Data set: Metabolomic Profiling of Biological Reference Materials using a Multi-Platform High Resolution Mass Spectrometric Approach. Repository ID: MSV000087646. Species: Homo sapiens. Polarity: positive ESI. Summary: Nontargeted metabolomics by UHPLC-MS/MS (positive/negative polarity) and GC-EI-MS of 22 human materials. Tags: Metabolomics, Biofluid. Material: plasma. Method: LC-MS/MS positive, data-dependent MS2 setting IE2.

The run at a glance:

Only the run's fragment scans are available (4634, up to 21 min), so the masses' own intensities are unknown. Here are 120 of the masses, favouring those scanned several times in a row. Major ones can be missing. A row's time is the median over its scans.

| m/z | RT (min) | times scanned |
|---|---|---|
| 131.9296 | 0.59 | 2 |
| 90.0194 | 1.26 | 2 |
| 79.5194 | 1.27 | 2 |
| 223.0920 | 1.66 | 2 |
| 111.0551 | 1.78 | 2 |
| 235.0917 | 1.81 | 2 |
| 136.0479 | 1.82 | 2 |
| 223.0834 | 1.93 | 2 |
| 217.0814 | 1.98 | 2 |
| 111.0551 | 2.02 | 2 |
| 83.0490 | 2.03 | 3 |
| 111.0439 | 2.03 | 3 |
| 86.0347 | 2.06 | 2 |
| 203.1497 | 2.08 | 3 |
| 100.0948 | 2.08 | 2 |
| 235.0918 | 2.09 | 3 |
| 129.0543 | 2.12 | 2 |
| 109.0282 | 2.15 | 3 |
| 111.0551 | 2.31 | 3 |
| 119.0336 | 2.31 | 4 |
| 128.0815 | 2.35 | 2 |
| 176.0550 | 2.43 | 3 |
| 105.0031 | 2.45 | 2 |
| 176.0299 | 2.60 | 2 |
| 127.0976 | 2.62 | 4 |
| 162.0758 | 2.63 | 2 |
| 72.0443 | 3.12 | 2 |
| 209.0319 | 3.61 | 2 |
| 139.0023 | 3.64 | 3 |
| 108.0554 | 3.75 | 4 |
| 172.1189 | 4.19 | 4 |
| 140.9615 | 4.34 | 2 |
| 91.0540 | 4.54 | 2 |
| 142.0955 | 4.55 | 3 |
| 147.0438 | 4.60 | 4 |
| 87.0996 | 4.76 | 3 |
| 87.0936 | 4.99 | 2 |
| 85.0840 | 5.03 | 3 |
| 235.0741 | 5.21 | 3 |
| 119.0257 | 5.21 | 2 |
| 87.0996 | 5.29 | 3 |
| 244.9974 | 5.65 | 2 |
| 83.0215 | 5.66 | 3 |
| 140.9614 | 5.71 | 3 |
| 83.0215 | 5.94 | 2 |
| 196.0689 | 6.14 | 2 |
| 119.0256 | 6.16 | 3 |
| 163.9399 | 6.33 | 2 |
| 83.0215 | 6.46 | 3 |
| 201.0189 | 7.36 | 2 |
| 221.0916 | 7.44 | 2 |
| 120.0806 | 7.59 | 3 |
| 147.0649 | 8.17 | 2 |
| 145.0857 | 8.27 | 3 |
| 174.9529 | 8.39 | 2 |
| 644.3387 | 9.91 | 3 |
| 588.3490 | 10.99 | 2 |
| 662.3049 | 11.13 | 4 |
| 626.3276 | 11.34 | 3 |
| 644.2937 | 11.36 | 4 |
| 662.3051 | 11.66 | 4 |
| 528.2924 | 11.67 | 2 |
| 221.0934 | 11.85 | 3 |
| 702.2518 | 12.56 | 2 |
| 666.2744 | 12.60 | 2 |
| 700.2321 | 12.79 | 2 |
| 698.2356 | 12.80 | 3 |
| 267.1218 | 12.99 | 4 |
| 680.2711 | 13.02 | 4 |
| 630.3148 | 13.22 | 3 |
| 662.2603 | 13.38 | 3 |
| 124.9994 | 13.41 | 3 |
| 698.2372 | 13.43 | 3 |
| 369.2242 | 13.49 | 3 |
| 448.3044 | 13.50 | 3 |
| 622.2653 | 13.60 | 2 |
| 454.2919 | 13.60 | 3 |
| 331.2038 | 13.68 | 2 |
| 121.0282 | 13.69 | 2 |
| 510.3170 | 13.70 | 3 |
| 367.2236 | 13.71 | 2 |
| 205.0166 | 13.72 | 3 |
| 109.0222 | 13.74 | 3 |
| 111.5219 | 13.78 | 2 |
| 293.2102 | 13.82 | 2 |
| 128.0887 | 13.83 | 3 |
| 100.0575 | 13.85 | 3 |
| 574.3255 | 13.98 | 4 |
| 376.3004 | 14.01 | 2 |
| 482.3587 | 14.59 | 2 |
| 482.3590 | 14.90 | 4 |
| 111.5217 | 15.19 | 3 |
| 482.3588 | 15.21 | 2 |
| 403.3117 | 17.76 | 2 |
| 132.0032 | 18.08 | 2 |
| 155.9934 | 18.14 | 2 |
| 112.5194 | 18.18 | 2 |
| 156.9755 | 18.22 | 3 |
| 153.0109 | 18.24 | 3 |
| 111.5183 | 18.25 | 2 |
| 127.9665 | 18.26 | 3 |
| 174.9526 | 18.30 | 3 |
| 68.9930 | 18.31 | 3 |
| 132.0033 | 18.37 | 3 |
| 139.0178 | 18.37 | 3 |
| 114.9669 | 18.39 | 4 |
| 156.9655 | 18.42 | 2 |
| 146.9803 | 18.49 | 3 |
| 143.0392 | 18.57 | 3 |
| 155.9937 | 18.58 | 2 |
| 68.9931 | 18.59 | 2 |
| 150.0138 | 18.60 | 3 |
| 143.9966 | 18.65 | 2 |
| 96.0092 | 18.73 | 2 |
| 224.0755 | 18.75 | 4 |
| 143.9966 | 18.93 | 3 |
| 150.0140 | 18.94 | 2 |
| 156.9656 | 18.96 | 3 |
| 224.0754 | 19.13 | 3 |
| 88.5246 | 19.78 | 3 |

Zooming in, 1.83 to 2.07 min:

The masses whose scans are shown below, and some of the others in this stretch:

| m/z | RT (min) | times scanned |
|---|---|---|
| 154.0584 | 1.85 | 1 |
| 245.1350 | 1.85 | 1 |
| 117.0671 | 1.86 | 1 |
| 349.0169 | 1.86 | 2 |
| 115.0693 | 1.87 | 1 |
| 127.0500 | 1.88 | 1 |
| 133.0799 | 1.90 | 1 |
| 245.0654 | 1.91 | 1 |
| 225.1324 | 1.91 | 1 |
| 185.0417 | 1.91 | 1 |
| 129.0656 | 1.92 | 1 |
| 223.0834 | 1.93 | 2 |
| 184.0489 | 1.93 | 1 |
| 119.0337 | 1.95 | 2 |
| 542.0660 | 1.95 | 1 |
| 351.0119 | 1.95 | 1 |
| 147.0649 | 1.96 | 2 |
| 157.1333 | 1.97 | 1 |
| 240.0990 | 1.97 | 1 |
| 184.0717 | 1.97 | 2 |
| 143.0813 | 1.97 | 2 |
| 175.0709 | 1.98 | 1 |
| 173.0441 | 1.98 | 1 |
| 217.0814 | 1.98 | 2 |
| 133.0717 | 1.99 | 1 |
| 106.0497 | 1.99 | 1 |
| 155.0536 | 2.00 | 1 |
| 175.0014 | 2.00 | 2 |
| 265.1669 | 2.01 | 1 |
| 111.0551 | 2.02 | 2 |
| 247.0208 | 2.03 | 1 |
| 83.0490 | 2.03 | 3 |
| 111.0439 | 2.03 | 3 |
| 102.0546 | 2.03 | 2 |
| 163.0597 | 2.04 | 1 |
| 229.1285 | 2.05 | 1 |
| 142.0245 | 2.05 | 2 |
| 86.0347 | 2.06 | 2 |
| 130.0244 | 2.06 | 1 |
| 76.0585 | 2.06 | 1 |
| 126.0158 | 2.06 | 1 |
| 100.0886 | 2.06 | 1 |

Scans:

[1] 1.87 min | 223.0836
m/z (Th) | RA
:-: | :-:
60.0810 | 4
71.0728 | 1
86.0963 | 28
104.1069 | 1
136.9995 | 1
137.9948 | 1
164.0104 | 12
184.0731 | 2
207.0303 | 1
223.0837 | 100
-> Likely formula C7H16N2O4P ([M]+, ion C7H16N2O4P+). Estimated probability 0.95.
Fragment ions:
- 223.0837: C7H16N2O4P+ (precursor)
- 184.0731: C5H15NO4P+ loss of C2HN
- 164.0104: C4H7NO4P+ loss of C3H9N
- 86.0963: C5H12N+
- 60.0810: C3H10N+
Chance of each structure for C7H16N2O4P [M]+:
- C[N+](C)(C)CCOP(=O)(O)OCC#N (in silico) 0.23
- something else 0.77

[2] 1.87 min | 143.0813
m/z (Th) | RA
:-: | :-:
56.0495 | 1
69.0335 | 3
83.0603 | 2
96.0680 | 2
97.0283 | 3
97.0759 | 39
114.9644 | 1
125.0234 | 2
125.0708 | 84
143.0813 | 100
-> The ion is C6H11N2O2+. Estimated probability 1.00.
Fragment ions:
- 143.0813: C6H11N2O2+ (precursor)
- 125.0708: C6H9N2O+ loss of H2O
- 97.0759: C5H9N2+ loss of CH2O2

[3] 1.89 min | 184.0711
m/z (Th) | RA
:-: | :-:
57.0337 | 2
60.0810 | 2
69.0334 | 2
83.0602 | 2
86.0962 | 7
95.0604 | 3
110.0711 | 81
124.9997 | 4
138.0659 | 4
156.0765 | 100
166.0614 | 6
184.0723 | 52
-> The ion is C7H10N3O3+. Estimated probability 1.00. Class: Carboxylic acids and derivatives.
Fragment ions:
- 184.0723: C7H10N3O3+ (precursor)
- 166.0614: C7H8N3O2+ loss of H2O
- 156.0765: C6H10N3O2+ loss of CO
- 138.0659: C6H8N3O+ loss of CH2O2
- 110.0711: C5H8N3+ loss of C2H2O3

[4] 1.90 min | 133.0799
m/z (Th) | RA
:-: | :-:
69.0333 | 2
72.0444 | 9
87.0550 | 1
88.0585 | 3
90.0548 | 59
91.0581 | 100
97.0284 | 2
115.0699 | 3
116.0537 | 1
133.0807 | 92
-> The ion is C4H10N3O2+. What was isolated is the M+1 isotope of that ion.

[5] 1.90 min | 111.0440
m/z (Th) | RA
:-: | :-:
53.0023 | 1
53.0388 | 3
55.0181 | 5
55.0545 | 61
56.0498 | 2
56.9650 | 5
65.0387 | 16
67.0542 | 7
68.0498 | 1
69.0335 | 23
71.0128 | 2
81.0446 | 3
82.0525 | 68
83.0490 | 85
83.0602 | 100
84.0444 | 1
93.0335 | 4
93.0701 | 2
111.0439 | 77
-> Ion formula probably C6H7O2+. Estimated probability 0.75.
Fragment ions:
- 111.0439: C6H7O2+ (precursor)
- 83.0490: C5H7O+ loss of CO
- 69.0335: C4H5O+ loss of C2H2O
- 67.0542: C5H7+ loss of CO2
- 65.0387: C5H5+ loss of CH2O2
- 55.0545: C4H7+ loss of C2O2
- 55.0181: C3H3O+ loss of C3H4O

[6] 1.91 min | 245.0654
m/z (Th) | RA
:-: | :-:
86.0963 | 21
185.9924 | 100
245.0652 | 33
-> Ion formula probably C7H15N2NaO4P+. Estimated probability 0.54.
Fragment ions:
- 245.0652: C7H15N2NaO4P+ (precursor)
- 185.9924: C4H6NNaO4P+ loss of C3H9N
- 86.0963: C5H12N+
Chance of each structure for C7H15N2O4P [M+Na]+:
- C[N+](C)(C)CCOP(=O)([O-])OCC#N (in silico) 0.15
- something else 0.85

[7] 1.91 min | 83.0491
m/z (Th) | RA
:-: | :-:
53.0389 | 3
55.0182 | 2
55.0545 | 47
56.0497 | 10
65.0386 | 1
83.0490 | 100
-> The ion is C5H7O+. May be an in-source fragment. Estimated probability 1.00.
Fragment ions:
- 83.0490: C5H7O+ (precursor)
- 55.0545: C4H7+ loss of CO
- 55.0182: C3H3O+ loss of C2H4
- 53.0389: C4H5+ loss of CH2O

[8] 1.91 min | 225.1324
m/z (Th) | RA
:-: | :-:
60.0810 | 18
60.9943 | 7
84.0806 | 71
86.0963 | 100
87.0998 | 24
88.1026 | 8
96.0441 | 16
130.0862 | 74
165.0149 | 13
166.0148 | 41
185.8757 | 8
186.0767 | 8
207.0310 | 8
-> Fragments with one fitting formula: 130.0862 C6H12NO2+, 96.0441 C5H6NO+, 86.0963 C5H12N+, 84.0806 C5H10N+, 60.0810 C3H10N+. No confident formula. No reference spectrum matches.

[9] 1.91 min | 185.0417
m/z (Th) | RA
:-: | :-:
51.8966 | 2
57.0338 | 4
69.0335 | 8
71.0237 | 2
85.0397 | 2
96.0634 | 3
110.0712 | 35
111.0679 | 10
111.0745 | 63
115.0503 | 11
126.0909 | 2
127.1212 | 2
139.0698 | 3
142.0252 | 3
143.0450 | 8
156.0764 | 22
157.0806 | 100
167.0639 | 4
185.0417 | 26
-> Ion formula probably C6H10NaO5+. This scan alone may not settle the call. Some main peaks are unassigned, so the spectrum may be mixed.

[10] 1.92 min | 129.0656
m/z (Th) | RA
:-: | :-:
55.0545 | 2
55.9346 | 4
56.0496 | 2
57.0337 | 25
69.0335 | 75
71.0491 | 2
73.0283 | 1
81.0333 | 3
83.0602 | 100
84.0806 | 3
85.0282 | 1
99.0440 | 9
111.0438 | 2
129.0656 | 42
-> Likely formula C5H8N2O2 ([M+H]+, ion C5H9N2O2+). Estimated probability 0.73.
Fragment ions:
- 129.0656: C5H9N2O2+ (precursor)
- 83.0602: C4H7N2+ loss of CH2O2
- 69.0335: C4H5O+ loss of CH4N2O
- 57.0337: C3H5O+ loss of C2H4N2O

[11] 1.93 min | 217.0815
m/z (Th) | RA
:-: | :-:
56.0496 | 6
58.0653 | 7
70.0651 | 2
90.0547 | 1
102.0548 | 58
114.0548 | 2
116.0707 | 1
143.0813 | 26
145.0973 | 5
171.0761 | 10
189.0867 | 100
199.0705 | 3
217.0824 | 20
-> The ion is C8H13N2O5+. Estimated probability 1.00.
Fragment ions:
- 217.0824: C8H13N2O5+ (precursor)
- 189.0867: C7H13N2O4+ loss of CO
- 171.0761: C7H11N2O3+ loss of CH2O2
- 145.0973: C6H13N2O2+ loss of C2O3
- 143.0813: C6H11N2O2+ loss of C2H2O3
- 102.0548: C4H8NO2+
- 58.0653: C3H8N+
- 56.0496: C3H6N+

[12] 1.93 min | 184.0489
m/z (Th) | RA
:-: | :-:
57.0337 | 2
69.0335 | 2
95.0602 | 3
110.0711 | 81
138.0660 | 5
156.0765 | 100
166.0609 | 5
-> No confident formula. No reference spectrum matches.

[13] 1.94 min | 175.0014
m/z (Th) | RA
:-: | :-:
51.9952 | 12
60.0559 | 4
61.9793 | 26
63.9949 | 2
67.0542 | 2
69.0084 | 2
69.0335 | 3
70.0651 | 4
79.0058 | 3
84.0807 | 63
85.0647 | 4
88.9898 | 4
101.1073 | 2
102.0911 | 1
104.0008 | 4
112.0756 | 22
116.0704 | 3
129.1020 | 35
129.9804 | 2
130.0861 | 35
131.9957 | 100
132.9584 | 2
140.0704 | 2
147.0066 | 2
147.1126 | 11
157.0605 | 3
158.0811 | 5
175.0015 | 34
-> Precursor loses HNCO to 131.9957. No confident formula. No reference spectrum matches.

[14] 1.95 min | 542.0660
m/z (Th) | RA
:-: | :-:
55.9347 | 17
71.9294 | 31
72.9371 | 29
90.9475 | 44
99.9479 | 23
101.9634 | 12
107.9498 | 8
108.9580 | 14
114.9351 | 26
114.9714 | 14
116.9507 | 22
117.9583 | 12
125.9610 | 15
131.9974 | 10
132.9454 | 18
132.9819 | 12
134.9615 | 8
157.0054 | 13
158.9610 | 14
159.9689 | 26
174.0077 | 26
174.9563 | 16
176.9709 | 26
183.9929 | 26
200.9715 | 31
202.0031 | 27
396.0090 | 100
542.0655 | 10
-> Likely inorganic or metal-containing ion. Estimated probability 0.65.

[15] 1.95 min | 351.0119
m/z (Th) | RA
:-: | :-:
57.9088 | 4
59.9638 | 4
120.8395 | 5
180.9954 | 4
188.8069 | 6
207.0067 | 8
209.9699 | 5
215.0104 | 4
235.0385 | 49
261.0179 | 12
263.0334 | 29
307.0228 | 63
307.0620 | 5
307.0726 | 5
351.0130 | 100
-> Precursor loses CO2 to 307.0228. Tentative formulas, best first: C10H11N2O10S+ 0.26. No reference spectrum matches.

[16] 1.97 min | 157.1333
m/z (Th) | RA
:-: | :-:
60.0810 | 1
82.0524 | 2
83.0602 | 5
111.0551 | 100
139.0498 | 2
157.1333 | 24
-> The ion is C8H17N2O+. Another ion of the same compound would help confirm this. Some main peaks are unassigned, so the spectrum may be mixed.

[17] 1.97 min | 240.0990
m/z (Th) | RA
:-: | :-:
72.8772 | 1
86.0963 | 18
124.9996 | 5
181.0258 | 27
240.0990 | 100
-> Tentatively C[N+](C)(C)CCOP(=O)(O)OCCC=O or a related isomer (C8H19NO5P, [M]+). Estimated probability 0.50.
Fragment ions:
- 240.0990: C8H19NO5P+ (precursor)
- 181.0258: C5H10O5P+ loss of C3H9N
- 124.9996: C2H6O4P+
- 86.0963: C5H12N+

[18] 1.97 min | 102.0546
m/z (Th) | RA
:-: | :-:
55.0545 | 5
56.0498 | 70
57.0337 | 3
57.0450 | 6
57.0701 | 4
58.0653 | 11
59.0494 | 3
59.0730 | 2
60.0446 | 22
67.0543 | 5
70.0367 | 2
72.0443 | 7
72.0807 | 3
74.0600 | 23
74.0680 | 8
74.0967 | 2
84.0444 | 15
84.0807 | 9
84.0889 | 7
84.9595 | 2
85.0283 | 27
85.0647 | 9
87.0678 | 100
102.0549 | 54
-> The ion is C4H8NO2+. May be an in-source fragment. Estimated probability 1.00.
Fragment ions:
- 102.0549: C4H8NO2+ (precursor)
- 85.0283: C4H5O2+ loss of NH3
- 84.0444: C4H6NO+ loss of H2O
- 74.0600: C3H8NO+ loss of CO
- 72.0443: C3H6NO+ loss of CH2O
- 60.0446: C2H6NO+ loss of C2H2O
- 58.0653: C3H8N+ loss of CO2
- 56.0498: C3H6N+ loss of CH2O2

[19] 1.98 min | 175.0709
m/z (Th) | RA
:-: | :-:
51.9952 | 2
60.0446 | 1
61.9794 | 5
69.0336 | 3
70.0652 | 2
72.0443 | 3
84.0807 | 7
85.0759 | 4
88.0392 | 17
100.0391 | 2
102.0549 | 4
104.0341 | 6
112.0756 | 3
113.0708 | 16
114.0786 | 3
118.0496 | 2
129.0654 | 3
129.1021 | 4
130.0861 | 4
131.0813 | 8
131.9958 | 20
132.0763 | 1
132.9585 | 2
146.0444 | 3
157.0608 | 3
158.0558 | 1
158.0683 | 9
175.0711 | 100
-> Ion formula probably C6H11N2O4+. Estimated probability 0.85.
Fragment ions:
- 175.0711: C6H11N2O4+ (precursor)
- 157.0608: C6H9N2O3+ loss of H2O
- 146.0444: C5H8NO4+ loss of CH3N
- 131.0813: C5H11N2O2+ loss of CO2
- 129.0654: C5H9N2O2+ loss of CH2O2
- 118.0496: C4H8NO3+ loss of C2H3NO
- 113.0708: C5H9N2O+ loss of CH2O3
- 104.0341: C3H6NO3+ loss of C3H5NO
- 102.0549: C4H8NO2+ loss of C2H3NO2
- 100.0391: C4H6NO2+ loss of C2H5NO2
- 88.0392: C3H6NO2+ loss of C3H5NO2
- 85.0759: C4H9N2+ loss of C2H2O4
- 84.0807: C5H10N+ loss of CHNO4
- 72.0443: C3H6NO+
- 70.0652: C4H8N+
- 69.0336: C4H5O+
- 60.0446: C2H6NO+
- 51.9952: C3O+•

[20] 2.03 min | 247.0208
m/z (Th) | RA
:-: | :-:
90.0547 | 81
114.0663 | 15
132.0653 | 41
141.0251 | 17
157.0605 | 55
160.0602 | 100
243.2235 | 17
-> Fragments with one fitting formula: 114.0663 C4H8N3O+, 90.0547 C3H8NO2+. No confident formula. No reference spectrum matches.

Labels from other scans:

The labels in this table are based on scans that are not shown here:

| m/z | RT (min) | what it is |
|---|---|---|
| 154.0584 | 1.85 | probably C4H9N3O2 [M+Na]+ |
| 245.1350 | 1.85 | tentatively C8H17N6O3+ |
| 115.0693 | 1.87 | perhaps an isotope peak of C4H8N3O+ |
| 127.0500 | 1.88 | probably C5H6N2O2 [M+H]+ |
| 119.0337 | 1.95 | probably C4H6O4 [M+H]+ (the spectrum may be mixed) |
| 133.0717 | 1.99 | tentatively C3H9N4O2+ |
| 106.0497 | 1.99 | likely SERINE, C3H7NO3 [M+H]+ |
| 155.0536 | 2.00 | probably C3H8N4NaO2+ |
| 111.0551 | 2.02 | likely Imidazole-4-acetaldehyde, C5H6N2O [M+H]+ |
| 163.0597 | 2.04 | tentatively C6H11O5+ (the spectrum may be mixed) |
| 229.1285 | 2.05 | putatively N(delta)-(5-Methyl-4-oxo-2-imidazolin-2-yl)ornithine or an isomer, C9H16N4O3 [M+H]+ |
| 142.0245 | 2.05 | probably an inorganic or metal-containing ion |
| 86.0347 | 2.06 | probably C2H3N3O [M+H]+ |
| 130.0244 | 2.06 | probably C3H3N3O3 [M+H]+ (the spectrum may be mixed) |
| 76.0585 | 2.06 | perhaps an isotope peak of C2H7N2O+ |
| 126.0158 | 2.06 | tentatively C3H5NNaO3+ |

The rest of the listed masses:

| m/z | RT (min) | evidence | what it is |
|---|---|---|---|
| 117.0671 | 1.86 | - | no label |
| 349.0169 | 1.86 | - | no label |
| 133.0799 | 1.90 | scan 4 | perhaps an isotope peak of C4H10N3O2+ |
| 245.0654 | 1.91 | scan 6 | tentatively C7H15N2NaO4P+ |
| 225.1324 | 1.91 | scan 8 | no label |
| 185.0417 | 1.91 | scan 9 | tentatively C6H10NaO5+ (the spectrum may be mixed) |
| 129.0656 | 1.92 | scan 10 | probably C5H8N2O2 [M+H]+ |
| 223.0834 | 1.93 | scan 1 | probably C7H16N2O4P [M]+ |
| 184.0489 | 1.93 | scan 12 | no label |
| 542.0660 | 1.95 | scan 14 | probably an inorganic or metal-containing ion |
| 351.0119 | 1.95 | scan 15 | no label |
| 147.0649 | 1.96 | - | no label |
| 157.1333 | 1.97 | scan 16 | probably C8H17N2O+ (the spectrum may be mixed) |
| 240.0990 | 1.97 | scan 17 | tentatively C[N+](C)(C)CCOP(=O)(O)OCCC=O or an isomer, C8H19NO5P [M]+ |
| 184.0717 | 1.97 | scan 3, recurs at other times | C7H10N3O3+ (perhaps background, or a peak's tail) |
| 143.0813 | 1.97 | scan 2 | C6H11N2O2+ |
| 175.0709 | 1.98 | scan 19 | tentatively C6H11N2O4+ |
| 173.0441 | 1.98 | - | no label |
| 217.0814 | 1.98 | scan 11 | C8H13N2O5+ |
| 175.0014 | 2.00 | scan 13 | no label |
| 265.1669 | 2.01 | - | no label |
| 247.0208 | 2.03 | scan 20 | no label |
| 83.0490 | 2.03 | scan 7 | C5H7O+ |
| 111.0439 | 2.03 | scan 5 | tentatively C6H7O2+ |
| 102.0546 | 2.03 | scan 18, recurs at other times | C4H8NO2+ (perhaps background, or a peak's tail) |
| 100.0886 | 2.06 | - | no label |